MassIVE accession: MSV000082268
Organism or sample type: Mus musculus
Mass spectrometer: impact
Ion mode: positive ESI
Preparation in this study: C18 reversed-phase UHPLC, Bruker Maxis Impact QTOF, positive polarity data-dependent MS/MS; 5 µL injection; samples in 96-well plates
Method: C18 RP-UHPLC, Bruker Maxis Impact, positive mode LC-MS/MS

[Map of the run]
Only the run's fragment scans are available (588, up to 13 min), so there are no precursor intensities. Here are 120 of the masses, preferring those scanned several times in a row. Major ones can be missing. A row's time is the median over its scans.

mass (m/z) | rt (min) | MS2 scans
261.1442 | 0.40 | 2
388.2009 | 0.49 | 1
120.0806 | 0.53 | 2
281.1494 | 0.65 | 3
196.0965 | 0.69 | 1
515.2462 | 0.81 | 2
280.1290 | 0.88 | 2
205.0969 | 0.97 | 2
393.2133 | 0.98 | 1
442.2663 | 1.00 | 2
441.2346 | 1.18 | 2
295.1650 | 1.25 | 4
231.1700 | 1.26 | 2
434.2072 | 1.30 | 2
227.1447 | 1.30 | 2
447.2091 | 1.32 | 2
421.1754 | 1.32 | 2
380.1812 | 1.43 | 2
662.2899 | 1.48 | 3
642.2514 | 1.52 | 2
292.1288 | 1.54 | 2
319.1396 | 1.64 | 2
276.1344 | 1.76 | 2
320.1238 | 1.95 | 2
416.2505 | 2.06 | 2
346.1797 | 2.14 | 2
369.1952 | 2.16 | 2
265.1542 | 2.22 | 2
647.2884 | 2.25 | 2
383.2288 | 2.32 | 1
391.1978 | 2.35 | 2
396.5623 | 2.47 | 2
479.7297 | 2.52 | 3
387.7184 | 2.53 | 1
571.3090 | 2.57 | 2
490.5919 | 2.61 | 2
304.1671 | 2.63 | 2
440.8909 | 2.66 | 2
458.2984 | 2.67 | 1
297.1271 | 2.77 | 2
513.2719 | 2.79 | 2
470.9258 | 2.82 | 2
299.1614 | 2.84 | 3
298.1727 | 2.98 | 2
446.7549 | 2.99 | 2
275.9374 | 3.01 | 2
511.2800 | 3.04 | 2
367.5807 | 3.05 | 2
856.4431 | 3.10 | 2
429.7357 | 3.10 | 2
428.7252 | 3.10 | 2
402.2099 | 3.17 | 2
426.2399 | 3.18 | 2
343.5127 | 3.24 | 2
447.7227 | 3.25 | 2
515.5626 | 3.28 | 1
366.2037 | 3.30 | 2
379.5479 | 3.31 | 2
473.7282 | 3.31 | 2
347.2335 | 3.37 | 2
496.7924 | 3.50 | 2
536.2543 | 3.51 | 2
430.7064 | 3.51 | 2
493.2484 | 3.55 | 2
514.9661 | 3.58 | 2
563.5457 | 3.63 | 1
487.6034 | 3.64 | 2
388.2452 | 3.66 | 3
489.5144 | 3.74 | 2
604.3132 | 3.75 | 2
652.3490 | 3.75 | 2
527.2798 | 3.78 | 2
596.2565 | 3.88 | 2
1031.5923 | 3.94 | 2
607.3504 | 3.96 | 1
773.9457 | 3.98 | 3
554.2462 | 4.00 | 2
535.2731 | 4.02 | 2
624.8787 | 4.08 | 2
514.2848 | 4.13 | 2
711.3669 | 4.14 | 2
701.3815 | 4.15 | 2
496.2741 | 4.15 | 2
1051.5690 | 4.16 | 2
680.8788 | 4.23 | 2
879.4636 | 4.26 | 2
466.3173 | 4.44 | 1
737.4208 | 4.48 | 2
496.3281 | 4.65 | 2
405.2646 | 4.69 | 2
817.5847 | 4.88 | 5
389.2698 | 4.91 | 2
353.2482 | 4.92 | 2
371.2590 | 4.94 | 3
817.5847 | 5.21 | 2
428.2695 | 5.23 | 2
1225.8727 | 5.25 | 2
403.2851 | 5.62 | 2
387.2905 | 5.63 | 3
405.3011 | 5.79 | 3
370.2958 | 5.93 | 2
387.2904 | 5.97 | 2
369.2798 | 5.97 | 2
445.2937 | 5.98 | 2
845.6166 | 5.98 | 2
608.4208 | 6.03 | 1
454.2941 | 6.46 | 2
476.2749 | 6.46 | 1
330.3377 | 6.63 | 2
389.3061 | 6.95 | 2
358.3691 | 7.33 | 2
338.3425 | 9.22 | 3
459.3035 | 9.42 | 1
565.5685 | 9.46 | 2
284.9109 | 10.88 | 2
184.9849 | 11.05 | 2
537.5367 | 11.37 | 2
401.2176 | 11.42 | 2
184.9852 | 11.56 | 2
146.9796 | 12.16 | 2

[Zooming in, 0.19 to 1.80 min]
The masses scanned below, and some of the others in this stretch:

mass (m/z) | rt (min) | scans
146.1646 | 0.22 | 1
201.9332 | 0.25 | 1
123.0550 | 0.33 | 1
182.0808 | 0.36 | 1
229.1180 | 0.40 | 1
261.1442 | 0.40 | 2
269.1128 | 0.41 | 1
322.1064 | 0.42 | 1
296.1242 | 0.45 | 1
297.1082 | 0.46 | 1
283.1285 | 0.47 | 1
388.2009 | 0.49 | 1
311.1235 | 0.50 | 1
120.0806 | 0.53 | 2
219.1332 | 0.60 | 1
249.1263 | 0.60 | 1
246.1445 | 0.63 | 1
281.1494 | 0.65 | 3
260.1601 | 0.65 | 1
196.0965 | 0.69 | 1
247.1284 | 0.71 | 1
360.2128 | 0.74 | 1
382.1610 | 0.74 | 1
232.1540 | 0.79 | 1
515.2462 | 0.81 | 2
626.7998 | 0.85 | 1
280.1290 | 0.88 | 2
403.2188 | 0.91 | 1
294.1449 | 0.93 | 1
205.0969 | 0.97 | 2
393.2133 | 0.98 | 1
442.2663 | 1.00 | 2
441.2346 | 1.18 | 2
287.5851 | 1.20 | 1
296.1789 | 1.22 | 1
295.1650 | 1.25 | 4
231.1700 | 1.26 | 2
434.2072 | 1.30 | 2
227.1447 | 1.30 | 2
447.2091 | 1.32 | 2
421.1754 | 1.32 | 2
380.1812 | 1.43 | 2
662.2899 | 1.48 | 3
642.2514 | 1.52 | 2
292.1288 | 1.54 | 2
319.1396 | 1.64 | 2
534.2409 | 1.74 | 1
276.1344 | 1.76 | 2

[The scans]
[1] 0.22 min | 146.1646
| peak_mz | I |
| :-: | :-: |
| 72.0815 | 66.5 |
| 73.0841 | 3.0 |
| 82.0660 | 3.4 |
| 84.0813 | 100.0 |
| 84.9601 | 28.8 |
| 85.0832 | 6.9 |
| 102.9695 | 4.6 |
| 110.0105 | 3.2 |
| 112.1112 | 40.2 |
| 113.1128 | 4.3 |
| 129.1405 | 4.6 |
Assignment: [M+H]+ of C7H19N3, probably spermidine, NCCCCNCCCN. Some main peaks are unassigned, so the spectrum may be mixed.

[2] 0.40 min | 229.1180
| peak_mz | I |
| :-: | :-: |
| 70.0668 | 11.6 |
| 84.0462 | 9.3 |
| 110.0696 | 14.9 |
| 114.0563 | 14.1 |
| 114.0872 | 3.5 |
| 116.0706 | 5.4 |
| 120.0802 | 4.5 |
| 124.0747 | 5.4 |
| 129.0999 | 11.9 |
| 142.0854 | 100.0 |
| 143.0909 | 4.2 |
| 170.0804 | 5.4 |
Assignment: Best ion formula, uncertain: C10H17N2O4+. Possibly formed in the source.
Assigned peaks: 116.0706: C5H10NO2+; 124.0747: C7H10NO+; 142.0854: C7H12NO2+ (C3H5NO2 lost); 170.0804: C8H12NO3+ (C2H5NO lost)

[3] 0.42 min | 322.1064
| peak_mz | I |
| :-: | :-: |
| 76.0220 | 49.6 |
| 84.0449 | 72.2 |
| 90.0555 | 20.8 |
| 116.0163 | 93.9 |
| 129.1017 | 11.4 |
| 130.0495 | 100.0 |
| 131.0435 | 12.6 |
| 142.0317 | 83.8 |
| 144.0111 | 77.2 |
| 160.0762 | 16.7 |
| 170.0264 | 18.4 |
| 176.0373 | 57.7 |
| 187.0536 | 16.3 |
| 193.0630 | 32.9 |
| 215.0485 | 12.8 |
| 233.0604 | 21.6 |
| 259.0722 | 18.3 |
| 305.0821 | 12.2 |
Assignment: Tentatively COC(=O)CNC(=O)C(CS)NC(=O)CCC(N)C(=O)O or a related isomer (C11H19N3O6S, [M+H]+). Likely class: Carboxylic acids and derivatives.
Assigned peaks: 76.0220: C2H6NS+; 84.0449: C4H6NO+; 90.0555: C3H8NO2+; 116.0163: C4H6NOS+; 130.0495: C5H8NO3+; 142.0317: C6H8NOS+; 144.0111: C5H6NO2S+; 160.0762: C10H10NO+; 170.0264: C7H8NO2S+; 176.0373: C6H10NO3S+; 187.0536: C7H11N2O2S+; 215.0485: C8H11N2O3S+

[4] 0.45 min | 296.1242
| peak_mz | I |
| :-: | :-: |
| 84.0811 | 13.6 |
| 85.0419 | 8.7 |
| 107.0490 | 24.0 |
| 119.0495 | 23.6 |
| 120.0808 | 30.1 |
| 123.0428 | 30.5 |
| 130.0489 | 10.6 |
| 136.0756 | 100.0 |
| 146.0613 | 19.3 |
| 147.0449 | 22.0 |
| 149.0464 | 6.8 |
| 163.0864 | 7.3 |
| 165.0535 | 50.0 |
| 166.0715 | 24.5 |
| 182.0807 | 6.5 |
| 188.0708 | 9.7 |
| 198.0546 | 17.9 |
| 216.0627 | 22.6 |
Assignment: Tentatively Asparaginyl-Tyrosine, NC(=O)CC(N)C(=O)NC(Cc1ccc(O)cc1)C(=O)O or a related isomer (C13H17N3O5, [M+H]+).
Assigned peaks: 84.0811: C5H10N+; 107.0490: C7H7O+; 119.0495: C8H7O+; 123.0428: C5H5N3O+•; 136.0756: C8H10NO+; 147.0449: C9H7O2+; 163.0864: C9H11N2O+; 165.0535: C7H7N3O2+•; 166.0715: C5H12NO5+; 182.0807: C9H12NO3+; 188.0708: C11H10NO2+; 198.0546: C12H8NO2+

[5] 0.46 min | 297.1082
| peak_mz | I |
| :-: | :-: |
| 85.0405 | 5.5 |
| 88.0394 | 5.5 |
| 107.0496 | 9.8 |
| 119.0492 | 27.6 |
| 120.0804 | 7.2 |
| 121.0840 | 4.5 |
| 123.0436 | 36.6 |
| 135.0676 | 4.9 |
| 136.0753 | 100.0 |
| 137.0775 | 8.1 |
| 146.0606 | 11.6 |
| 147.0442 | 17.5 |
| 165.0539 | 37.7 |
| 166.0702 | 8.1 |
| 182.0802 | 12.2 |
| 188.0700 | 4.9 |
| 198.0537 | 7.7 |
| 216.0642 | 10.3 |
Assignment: Tentatively Aspartyltyrosine, NC(CC(=O)O)C(=O)NC(Cc1ccc(O)cc1)C(=O)O or a related isomer (C13H16N2O6, [M+H]+). Likely class: Carboxylic acids and derivatives.
Assigned peaks: 85.0405: C3H5N2O+; 88.0394: C3H6NO2+; 107.0496: C7H7O+; 119.0492: C8H7O+; 123.0436: C7H7O2+; 136.0753: C8H10NO+; 146.0606: C9H8NO+; 147.0442: C9H7O2+; 165.0539: C9H9O3+; 166.0702: C5H12NO5+; 182.0802: C9H12NO3+; 188.0700: C11H10NO2+

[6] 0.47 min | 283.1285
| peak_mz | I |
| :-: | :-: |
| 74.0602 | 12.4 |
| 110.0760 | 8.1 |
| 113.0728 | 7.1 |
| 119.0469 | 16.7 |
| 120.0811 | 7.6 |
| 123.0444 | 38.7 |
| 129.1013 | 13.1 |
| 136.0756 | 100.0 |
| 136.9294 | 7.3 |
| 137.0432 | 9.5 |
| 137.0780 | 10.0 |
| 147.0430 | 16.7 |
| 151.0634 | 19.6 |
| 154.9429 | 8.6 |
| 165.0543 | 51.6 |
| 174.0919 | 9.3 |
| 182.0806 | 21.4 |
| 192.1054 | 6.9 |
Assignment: Tentatively Thr-Tyr, CC(O)C(N)C(=O)NC(Cc1ccc(O)cc1)C(=O)O or a related isomer (C13H18N2O5, [M+H]+).
Assigned peaks: 74.0602: C3H8NO+; 123.0444: C7H7O2+; 136.0756: C8H10NO+; 151.0634: C8H9NO2+•; 165.0543: C9H9O3+; 174.0919: C11H12NO+; 182.0806: C9H12NO3+

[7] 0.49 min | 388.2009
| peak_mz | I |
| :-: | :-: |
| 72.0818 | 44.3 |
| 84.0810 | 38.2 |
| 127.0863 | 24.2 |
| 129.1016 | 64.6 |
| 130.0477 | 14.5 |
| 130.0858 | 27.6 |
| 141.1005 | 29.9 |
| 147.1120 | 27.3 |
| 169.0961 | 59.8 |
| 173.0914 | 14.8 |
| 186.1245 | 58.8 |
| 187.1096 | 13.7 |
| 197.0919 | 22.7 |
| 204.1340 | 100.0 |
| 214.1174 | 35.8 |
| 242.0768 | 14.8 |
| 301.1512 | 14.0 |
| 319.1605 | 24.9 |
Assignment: Small ions: 173.0914 C7H13N2O3+, 147.1120 C6H15N2O2+, 84.0810 C5H10N+. Often a marker: 84.0810 (lysine or pipecolate immonium); isomers are possible.

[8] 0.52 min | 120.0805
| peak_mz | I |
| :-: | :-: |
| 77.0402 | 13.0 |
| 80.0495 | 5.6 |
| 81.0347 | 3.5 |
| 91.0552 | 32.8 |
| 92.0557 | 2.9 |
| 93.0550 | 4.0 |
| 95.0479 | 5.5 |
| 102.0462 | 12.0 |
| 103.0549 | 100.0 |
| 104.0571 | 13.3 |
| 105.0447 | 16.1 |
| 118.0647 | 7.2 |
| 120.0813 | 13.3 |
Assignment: Ion formula C8H10N+; adduct and structure open. A better scan would help confirm this.
Assigned peaks: 80.0495: C5H6N+ (C3H4 lost); 91.0552: C7H7+ (CH3N lost); 102.0462: C8H6+•; 103.0549: C8H7+ (NH3 lost)

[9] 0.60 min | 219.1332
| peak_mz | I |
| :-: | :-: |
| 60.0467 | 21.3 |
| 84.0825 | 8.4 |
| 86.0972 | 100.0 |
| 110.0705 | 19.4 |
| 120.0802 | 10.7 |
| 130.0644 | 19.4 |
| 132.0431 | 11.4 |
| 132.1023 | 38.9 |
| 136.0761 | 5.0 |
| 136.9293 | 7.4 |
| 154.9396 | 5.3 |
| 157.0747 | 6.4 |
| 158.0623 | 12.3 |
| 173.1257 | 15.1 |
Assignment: C9H19N2O4+; most likely C9H18N2O4 as [M+H]+. No structure assigned. A better scan would help confirm this.
Assigned peaks: 86.0972: C5H12N+; 130.0644: C9H8N+; 132.1023: C6H14NO2+ (C3H5NO2 lost); 136.0761: C8H10NO+
Ranked candidates for C9H18N2O4 [M+H]+: 16% Serylleucine, CC(C)CC(NC(=O)C(N)CO)C(=O)O; 5% Ser-Ile, CCC(C)C(NC(=O)C(N)CO)C(=O)O; 3% Leu-Ser, CC(C)CC(N)C(=O)NC(CO)C(=O)O; 76% not listed

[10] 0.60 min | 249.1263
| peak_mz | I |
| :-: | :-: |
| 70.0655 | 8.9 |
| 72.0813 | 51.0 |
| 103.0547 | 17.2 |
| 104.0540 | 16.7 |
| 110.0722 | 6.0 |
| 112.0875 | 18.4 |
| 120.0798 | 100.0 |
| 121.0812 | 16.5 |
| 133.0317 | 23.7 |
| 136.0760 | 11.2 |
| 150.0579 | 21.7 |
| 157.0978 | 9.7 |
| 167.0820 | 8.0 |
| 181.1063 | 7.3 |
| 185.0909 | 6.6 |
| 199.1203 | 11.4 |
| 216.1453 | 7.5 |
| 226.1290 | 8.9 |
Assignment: C10H21N2O3S+; most likely C10H20N2O3S as [M+H]+. No structure assigned. Likely class: Carboxylic acids and derivatives. A better scan would help confirm this.
Assigned peaks: 70.0655: C4H8N+; 72.0813: C4H10N+; 103.0547: C8H7+; 133.0317: C5H9O2S+; 136.0760: C8H10NO+; 150.0579: C5H12NO2S+ (C5H9NO lost); 157.0978: C7H13N2O2+ (C3H8OS lost); 167.0820: C8H11N2O2+

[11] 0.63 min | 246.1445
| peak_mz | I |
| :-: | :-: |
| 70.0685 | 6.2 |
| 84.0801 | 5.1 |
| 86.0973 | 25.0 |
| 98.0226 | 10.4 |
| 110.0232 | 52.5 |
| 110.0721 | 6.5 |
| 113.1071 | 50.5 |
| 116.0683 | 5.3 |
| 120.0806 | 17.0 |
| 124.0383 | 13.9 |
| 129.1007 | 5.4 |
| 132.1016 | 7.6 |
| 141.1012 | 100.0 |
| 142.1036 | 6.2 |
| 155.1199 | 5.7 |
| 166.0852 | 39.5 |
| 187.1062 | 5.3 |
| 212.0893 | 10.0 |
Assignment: C10H20N3O4+; most likely C10H19N3O4 as [M+H]+. No structure assigned. A better scan would help confirm this.
Assigned peaks: 84.0801: C5H10N+; 86.0973: C5H12N+; 110.0232: C5H4NO2+; 110.0721: C5H8N3+; 113.1071: C6H13N2+; 124.0383: C6H6NO2+; 132.1016: C6H14NO2+
Ranked candidates for C10H19N3O4 [M+H]+: 44% Gly-Gly-Leu, CC(C)CC(NC(=O)CNC(=O)CN)C(=O)O; 3% Gly-Gly-Ile, CCC(C)C(NC(=O)CNC(=O)CN)C(=O)O; 53% not listed

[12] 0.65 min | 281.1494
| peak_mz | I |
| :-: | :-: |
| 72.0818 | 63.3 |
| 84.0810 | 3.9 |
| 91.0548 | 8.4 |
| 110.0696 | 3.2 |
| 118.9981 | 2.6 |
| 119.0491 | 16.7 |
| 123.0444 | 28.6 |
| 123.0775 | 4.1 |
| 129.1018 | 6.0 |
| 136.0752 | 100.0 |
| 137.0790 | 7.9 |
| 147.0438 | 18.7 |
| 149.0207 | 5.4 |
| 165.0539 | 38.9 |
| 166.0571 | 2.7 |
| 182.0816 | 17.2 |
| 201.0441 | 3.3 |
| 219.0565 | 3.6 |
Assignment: C14H21N2O4+; most likely C14H20N2O4 as [M+H]+. No structure assigned.
Assigned peaks: 91.0548: C7H7+; 119.0491: C8H7O+; 123.0444: C7H7O2+; 136.0752: C8H10NO+; 147.0438: C9H7O2+; 165.0539: C9H9O3+; 182.0816: C9H12NO3+ (C5H9NO lost)

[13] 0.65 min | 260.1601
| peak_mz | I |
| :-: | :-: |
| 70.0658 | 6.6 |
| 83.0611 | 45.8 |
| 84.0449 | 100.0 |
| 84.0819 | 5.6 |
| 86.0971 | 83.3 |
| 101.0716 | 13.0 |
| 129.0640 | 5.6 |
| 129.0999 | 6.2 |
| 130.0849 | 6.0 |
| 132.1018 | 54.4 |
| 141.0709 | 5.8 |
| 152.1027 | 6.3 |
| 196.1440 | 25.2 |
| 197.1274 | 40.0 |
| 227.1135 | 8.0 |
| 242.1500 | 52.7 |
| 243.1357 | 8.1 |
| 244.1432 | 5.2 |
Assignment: Tentatively Gln-Leu, CC(C)CC(NC(=O)C(N)CCC(N)=O)C(=O)O or a related isomer (C11H21N3O4, [M+H]+).
Assigned peaks: 70.0658: C4H8N+; 83.0611: C4H7N2+; 84.0449: C4H6NO+; 86.0971: C5H12N+; 101.0716: C4H9N2O+; 132.1018: C6H14NO2+; 152.1027: C4H14N3O3+; 196.1440: C10H18N3O+ (CH2O2 + H2O lost); 197.1274: C10H17N2O2+ (CH5NO2 lost); 242.1500: C11H20N3O3+ (H2O lost)

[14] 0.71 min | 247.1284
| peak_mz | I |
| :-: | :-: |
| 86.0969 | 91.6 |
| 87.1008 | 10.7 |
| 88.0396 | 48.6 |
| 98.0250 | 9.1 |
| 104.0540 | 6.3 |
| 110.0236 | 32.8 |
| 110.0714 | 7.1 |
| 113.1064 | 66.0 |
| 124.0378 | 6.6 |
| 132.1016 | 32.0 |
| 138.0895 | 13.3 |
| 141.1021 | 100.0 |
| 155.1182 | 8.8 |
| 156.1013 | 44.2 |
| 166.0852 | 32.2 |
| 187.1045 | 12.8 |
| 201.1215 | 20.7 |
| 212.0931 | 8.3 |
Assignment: Tentatively aspartylleucine, CC(C)CC(NC(=O)C(N)CC(=O)O)C(=O)O or a related isomer (C10H18N2O5, [M+H]+). Likely class: Carboxylic acids and derivatives.
Assigned peaks: 86.0969: C5H12N+; 88.0396: C3H6NO2+; 110.0236: C5H4NO2+; 113.1064: C6H13N2+; 132.1016: C6H14NO2+; 141.1021: C7H13N2O+; 155.1182: C8H15N2O+ (C2H4O4 lost); 156.1013: C8H14NO2+ (C2H5NO3 lost)

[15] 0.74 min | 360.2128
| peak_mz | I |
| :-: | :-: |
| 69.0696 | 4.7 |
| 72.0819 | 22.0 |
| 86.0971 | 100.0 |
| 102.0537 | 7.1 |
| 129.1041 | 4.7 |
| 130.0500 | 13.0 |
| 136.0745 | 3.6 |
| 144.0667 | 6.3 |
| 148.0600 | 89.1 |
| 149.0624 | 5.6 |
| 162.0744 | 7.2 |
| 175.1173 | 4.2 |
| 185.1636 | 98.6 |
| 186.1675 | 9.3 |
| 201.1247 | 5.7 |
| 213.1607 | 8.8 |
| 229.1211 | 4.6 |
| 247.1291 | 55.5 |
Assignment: C16H30N3O6+; most likely C16H29N3O6 as [M+H]+. No structure assigned.
Assigned peaks: 69.0696: C5H9+; 86.0971: C5H12N+; 130.0500: C5H8NO3+; 148.0600: C5H10NO4+; 213.1607: C11H21N2O2+; 247.1291: C10H19N2O5+
Ranked candidates for C16H29N3O6 [M+H]+: 18% Leu-Val-Glu, CC(C)CC(N)C(=O)NC(C(=O)NC(CCC(=O)O)C(=O)O)C(C)C; 9% Ile-Val-Glu, CCC(C)C(N)C(=O)NC(C(=O)NC(CCC(=O)O)C(=O)O)C(C)C; 4% Val-Leu-Glu, CC(C)CC(NC(=O)C(N)C(C)C)C(=O)NC(CCC(=O)O)C(=O)O; 69% not listed

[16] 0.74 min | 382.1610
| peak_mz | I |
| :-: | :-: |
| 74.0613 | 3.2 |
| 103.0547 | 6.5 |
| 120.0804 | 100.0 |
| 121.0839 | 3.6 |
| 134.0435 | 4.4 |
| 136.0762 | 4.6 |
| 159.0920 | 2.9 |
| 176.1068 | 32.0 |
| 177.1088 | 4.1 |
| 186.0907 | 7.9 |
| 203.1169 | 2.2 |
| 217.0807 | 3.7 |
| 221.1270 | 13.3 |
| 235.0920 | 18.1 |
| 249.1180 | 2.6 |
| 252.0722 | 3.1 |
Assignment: Likely Phe-Thr-Asp, CC(O)C(NC(=O)C(N)Cc1ccccc1)C(=O)NC(CC(=O)O)C(=O)O or a close isomer (C17H23N3O7, [M+H]+).
Assigned peaks: 103.0547: C8H7+; 136.0762: C8H10NO+; 176.1068: C11H14NO+; 186.0907: C12H12NO+; 235.0920: C8H15N2O6+

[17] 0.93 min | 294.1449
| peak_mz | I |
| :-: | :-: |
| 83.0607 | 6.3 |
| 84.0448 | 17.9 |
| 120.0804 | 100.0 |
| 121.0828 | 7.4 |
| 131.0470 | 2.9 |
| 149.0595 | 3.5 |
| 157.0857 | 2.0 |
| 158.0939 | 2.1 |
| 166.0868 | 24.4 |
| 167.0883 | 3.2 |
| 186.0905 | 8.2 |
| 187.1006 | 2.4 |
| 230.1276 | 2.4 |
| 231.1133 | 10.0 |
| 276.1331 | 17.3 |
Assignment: Likely Gln-Phe, NC(=O)CCC(N)C(=O)NC(Cc1ccccc1)C(=O)O or a close isomer (C14H19N3O4, [M+H]+). Likely class: Carboxylic acids and derivatives.
Assigned peaks: 83.0607: C4H7N2+; 84.0448: C4H6NO+; 166.0868: C9H12NO2+; 186.0905: C12H12NO+; 231.1133: C13H15N2O2+ (CH5NO2 lost); 276.1331: C14H18N3O3+ (H2O lost)

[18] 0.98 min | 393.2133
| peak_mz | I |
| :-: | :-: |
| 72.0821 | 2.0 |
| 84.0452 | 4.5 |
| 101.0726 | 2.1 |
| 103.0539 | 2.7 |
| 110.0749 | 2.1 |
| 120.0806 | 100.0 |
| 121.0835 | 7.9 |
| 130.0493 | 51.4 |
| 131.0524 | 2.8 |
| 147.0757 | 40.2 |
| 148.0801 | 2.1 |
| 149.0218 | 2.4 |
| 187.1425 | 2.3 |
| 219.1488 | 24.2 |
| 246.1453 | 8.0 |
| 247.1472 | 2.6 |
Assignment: Tentatively Val-Phe-Gln, CC(C)C(N)C(=O)NC(Cc1ccccc1)C(=O)NC(CCC(N)=O)C(=O)O or a related isomer (C19H28N4O5, [M+H]+).
Assigned peaks: 84.0452: C4H6NO+; 130.0493: C5H8NO3+; 147.0757: C5H11N2O3+; 219.1488: C13H19N2O+; 246.1453: C10H20N3O4+

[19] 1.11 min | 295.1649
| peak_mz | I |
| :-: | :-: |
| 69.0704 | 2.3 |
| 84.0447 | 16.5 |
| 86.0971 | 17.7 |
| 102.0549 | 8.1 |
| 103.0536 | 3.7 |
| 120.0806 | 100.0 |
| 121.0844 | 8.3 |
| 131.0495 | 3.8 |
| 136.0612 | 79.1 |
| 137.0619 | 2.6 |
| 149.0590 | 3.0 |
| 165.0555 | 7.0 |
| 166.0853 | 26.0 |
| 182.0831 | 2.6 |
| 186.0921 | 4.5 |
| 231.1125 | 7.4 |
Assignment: C15H23N2O4+; most likely C15H22N2O4 as [M+H]+. No structure assigned.
Assigned peaks: 84.0447: C4H6NO+; 86.0971: C5H12N+; 102.0549: C4H8NO2+; 136.0612: C4H10NO4+; 165.0555: C9H9O3+; 166.0853: C9H12NO2+; 186.0921: C12H12NO+; 231.1125: C13H15N2O2+
Ranked candidates for C15H22N2O4 [M+H]+: 12% H-Leu-Tyr-OH, CC(C)CC(N)C(=O)NC(Cc1ccc(O)cc1)C(=O)O; 3% Ile-Tyr, CCC(C)C(N)C(=O)NC(Cc1ccc(O)cc1)C(=O)O; 85% not listed

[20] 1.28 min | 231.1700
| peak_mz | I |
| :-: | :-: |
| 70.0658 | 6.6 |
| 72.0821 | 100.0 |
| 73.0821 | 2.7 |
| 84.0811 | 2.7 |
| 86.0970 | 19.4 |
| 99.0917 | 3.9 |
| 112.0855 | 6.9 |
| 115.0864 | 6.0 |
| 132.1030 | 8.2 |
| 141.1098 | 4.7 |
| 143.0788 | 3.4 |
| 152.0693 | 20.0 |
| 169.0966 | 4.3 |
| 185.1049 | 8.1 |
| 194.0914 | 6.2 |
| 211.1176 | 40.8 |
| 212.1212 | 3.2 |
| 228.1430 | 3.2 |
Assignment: Ion formula C11H23N2O3+; adduct and structure open. A better scan would help confirm this.

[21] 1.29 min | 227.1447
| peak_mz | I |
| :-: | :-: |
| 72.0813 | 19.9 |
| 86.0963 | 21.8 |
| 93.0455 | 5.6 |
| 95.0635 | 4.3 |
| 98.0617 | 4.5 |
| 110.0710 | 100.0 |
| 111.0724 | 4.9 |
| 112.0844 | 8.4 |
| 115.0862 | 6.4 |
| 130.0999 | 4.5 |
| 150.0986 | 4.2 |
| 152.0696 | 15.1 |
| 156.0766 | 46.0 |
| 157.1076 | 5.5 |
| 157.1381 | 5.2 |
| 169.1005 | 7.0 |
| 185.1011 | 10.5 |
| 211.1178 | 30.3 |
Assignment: No confident match or formula.

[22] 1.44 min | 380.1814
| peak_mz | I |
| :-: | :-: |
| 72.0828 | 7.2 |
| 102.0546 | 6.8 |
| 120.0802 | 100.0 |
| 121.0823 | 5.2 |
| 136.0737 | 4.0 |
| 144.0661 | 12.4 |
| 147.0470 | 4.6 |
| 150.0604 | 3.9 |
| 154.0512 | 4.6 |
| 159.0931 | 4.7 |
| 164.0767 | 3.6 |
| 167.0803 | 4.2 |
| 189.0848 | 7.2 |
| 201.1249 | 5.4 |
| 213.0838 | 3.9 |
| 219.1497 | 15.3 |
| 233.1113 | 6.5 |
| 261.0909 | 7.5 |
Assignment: Small ions: 144.0661 C6H10NO3+, 102.0546 C4H8NO2+.

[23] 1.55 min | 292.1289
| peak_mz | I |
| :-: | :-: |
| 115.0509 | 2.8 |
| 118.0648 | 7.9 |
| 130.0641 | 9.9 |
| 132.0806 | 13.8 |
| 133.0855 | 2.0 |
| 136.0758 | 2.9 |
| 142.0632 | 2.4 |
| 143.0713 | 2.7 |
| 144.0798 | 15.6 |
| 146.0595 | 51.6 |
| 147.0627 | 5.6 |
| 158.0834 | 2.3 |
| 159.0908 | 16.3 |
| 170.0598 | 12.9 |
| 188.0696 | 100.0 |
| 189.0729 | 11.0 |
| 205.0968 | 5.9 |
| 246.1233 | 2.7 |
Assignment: Ion formula C14H18N3O4+; adduct and structure open.

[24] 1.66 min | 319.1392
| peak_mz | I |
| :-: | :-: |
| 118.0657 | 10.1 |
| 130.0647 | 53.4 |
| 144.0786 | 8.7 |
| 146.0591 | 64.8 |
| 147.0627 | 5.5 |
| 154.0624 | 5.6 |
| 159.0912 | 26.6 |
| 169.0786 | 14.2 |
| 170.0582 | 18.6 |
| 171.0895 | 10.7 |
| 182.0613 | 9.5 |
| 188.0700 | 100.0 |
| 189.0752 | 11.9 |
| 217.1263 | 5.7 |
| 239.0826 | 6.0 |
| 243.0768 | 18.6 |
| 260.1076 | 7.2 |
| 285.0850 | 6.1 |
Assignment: Likely Asn-Trp, NC(=O)CC(N)C(=O)NC(Cc1c[nH]c2ccccc12)C(=O)O or a close isomer (C15H18N4O4, [M+H]+).
Assigned peaks: 118.0657: C8H8N+; 130.0647: C9H8N+; 159.0912: C10H11N2+; 188.0700: C11H10NO2+; 239.0826: C14H11N2O2+; 243.0768: C13H11N2O3+ (C2H8N2O lost)

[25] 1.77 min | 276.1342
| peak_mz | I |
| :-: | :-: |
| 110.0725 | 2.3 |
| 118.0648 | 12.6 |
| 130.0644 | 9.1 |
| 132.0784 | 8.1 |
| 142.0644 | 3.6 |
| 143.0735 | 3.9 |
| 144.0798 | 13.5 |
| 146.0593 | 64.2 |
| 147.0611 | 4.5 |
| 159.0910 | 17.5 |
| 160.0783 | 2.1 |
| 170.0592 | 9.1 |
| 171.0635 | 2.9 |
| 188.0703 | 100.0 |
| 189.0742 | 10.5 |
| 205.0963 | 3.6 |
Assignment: Likely Alanyl-tryptophan, CC(N)C(=O)NC(Cc1c[nH]c2ccccc12)C(=O)O or a close isomer (C14H17N3O3, [M+H]+).
Assigned peaks: 118.0648: C8H8N+; 130.0644: C9H8N+; 144.0798: C10H10N+; 146.0593: C9H8NO+; 159.0910: C10H11N2+; 170.0592: C11H8NO+; 188.0703: C11H10NO2+ (C3H8N2O lost)

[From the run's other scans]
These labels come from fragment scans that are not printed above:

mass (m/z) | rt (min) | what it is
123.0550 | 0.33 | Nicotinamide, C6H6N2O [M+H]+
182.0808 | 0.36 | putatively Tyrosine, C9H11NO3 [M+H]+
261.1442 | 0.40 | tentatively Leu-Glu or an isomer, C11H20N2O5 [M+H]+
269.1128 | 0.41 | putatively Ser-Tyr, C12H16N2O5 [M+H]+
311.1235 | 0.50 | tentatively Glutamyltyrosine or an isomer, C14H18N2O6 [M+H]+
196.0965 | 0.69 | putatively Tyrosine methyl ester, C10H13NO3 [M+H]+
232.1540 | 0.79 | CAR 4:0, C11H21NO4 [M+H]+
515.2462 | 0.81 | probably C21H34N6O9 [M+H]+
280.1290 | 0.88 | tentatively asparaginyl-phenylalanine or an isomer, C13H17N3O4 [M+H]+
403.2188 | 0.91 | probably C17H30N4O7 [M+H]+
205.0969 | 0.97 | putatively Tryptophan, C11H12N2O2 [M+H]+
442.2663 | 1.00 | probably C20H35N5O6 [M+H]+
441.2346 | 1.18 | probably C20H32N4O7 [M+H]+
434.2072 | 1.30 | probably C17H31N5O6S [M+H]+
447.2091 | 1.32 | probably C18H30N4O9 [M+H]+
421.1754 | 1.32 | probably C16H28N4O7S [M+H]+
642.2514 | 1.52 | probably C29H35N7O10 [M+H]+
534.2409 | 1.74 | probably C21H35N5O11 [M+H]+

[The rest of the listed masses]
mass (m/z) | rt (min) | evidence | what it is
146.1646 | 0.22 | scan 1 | likely spermidine, C7H19N3 [M+H]+ (the spectrum may be mixed)
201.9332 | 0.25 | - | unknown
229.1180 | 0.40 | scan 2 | tentatively C10H17N2O4+
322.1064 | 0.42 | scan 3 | tentatively COC(=O)CNC(=O)C(CS)NC(=O)CCC(N)C(=O)O or an isomer, C11H19N3O6S [M+H]+
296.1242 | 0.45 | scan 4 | tentatively Asparaginyl-Tyrosine or an isomer, C13H17N3O5 [M+H]+
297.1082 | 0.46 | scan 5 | tentatively Aspartyltyrosine or an isomer, C13H16N2O6 [M+H]+
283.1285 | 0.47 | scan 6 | tentatively Thr-Tyr or an isomer, C13H18N2O5 [M+H]+
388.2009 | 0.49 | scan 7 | unknown
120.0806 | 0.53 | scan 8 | probably C8H10N+
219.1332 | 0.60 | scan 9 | probably C9H18N2O4 [M+H]+
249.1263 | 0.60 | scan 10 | probably C10H20N2O3S [M+H]+
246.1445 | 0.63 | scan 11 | probably C10H19N3O4 [M+H]+
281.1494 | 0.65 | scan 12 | probably C14H20N2O4 [M+H]+
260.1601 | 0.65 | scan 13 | tentatively Gln-Leu or an isomer, C11H21N3O4 [M+H]+
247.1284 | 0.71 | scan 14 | tentatively aspartylleucine or an isomer, C10H18N2O5 [M+H]+
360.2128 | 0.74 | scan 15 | probably C16H29N3O6 [M+H]+
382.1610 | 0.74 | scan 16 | likely Phe-Thr-Asp or an isomer, C17H23N3O7 [M+H]+
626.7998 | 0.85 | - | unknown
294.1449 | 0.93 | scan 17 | likely Gln-Phe or an isomer, C14H19N3O4 [M+H]+
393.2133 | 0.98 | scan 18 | tentatively Val-Phe-Gln or an isomer, C19H28N4O5 [M+H]+
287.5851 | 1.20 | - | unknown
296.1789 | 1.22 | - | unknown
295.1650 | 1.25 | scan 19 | probably C15H22N2O4 [M+H]+
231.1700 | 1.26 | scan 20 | probably C11H23N2O3+
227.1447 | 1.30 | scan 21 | unknown
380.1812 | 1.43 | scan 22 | unknown
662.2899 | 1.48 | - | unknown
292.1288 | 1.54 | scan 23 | probably C14H18N3O4+
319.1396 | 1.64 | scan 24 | likely Asn-Trp or an isomer, C15H18N4O4 [M+H]+
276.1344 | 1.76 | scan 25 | likely Alanyl-tryptophan or an isomer, C14H17N3O3 [M+H]+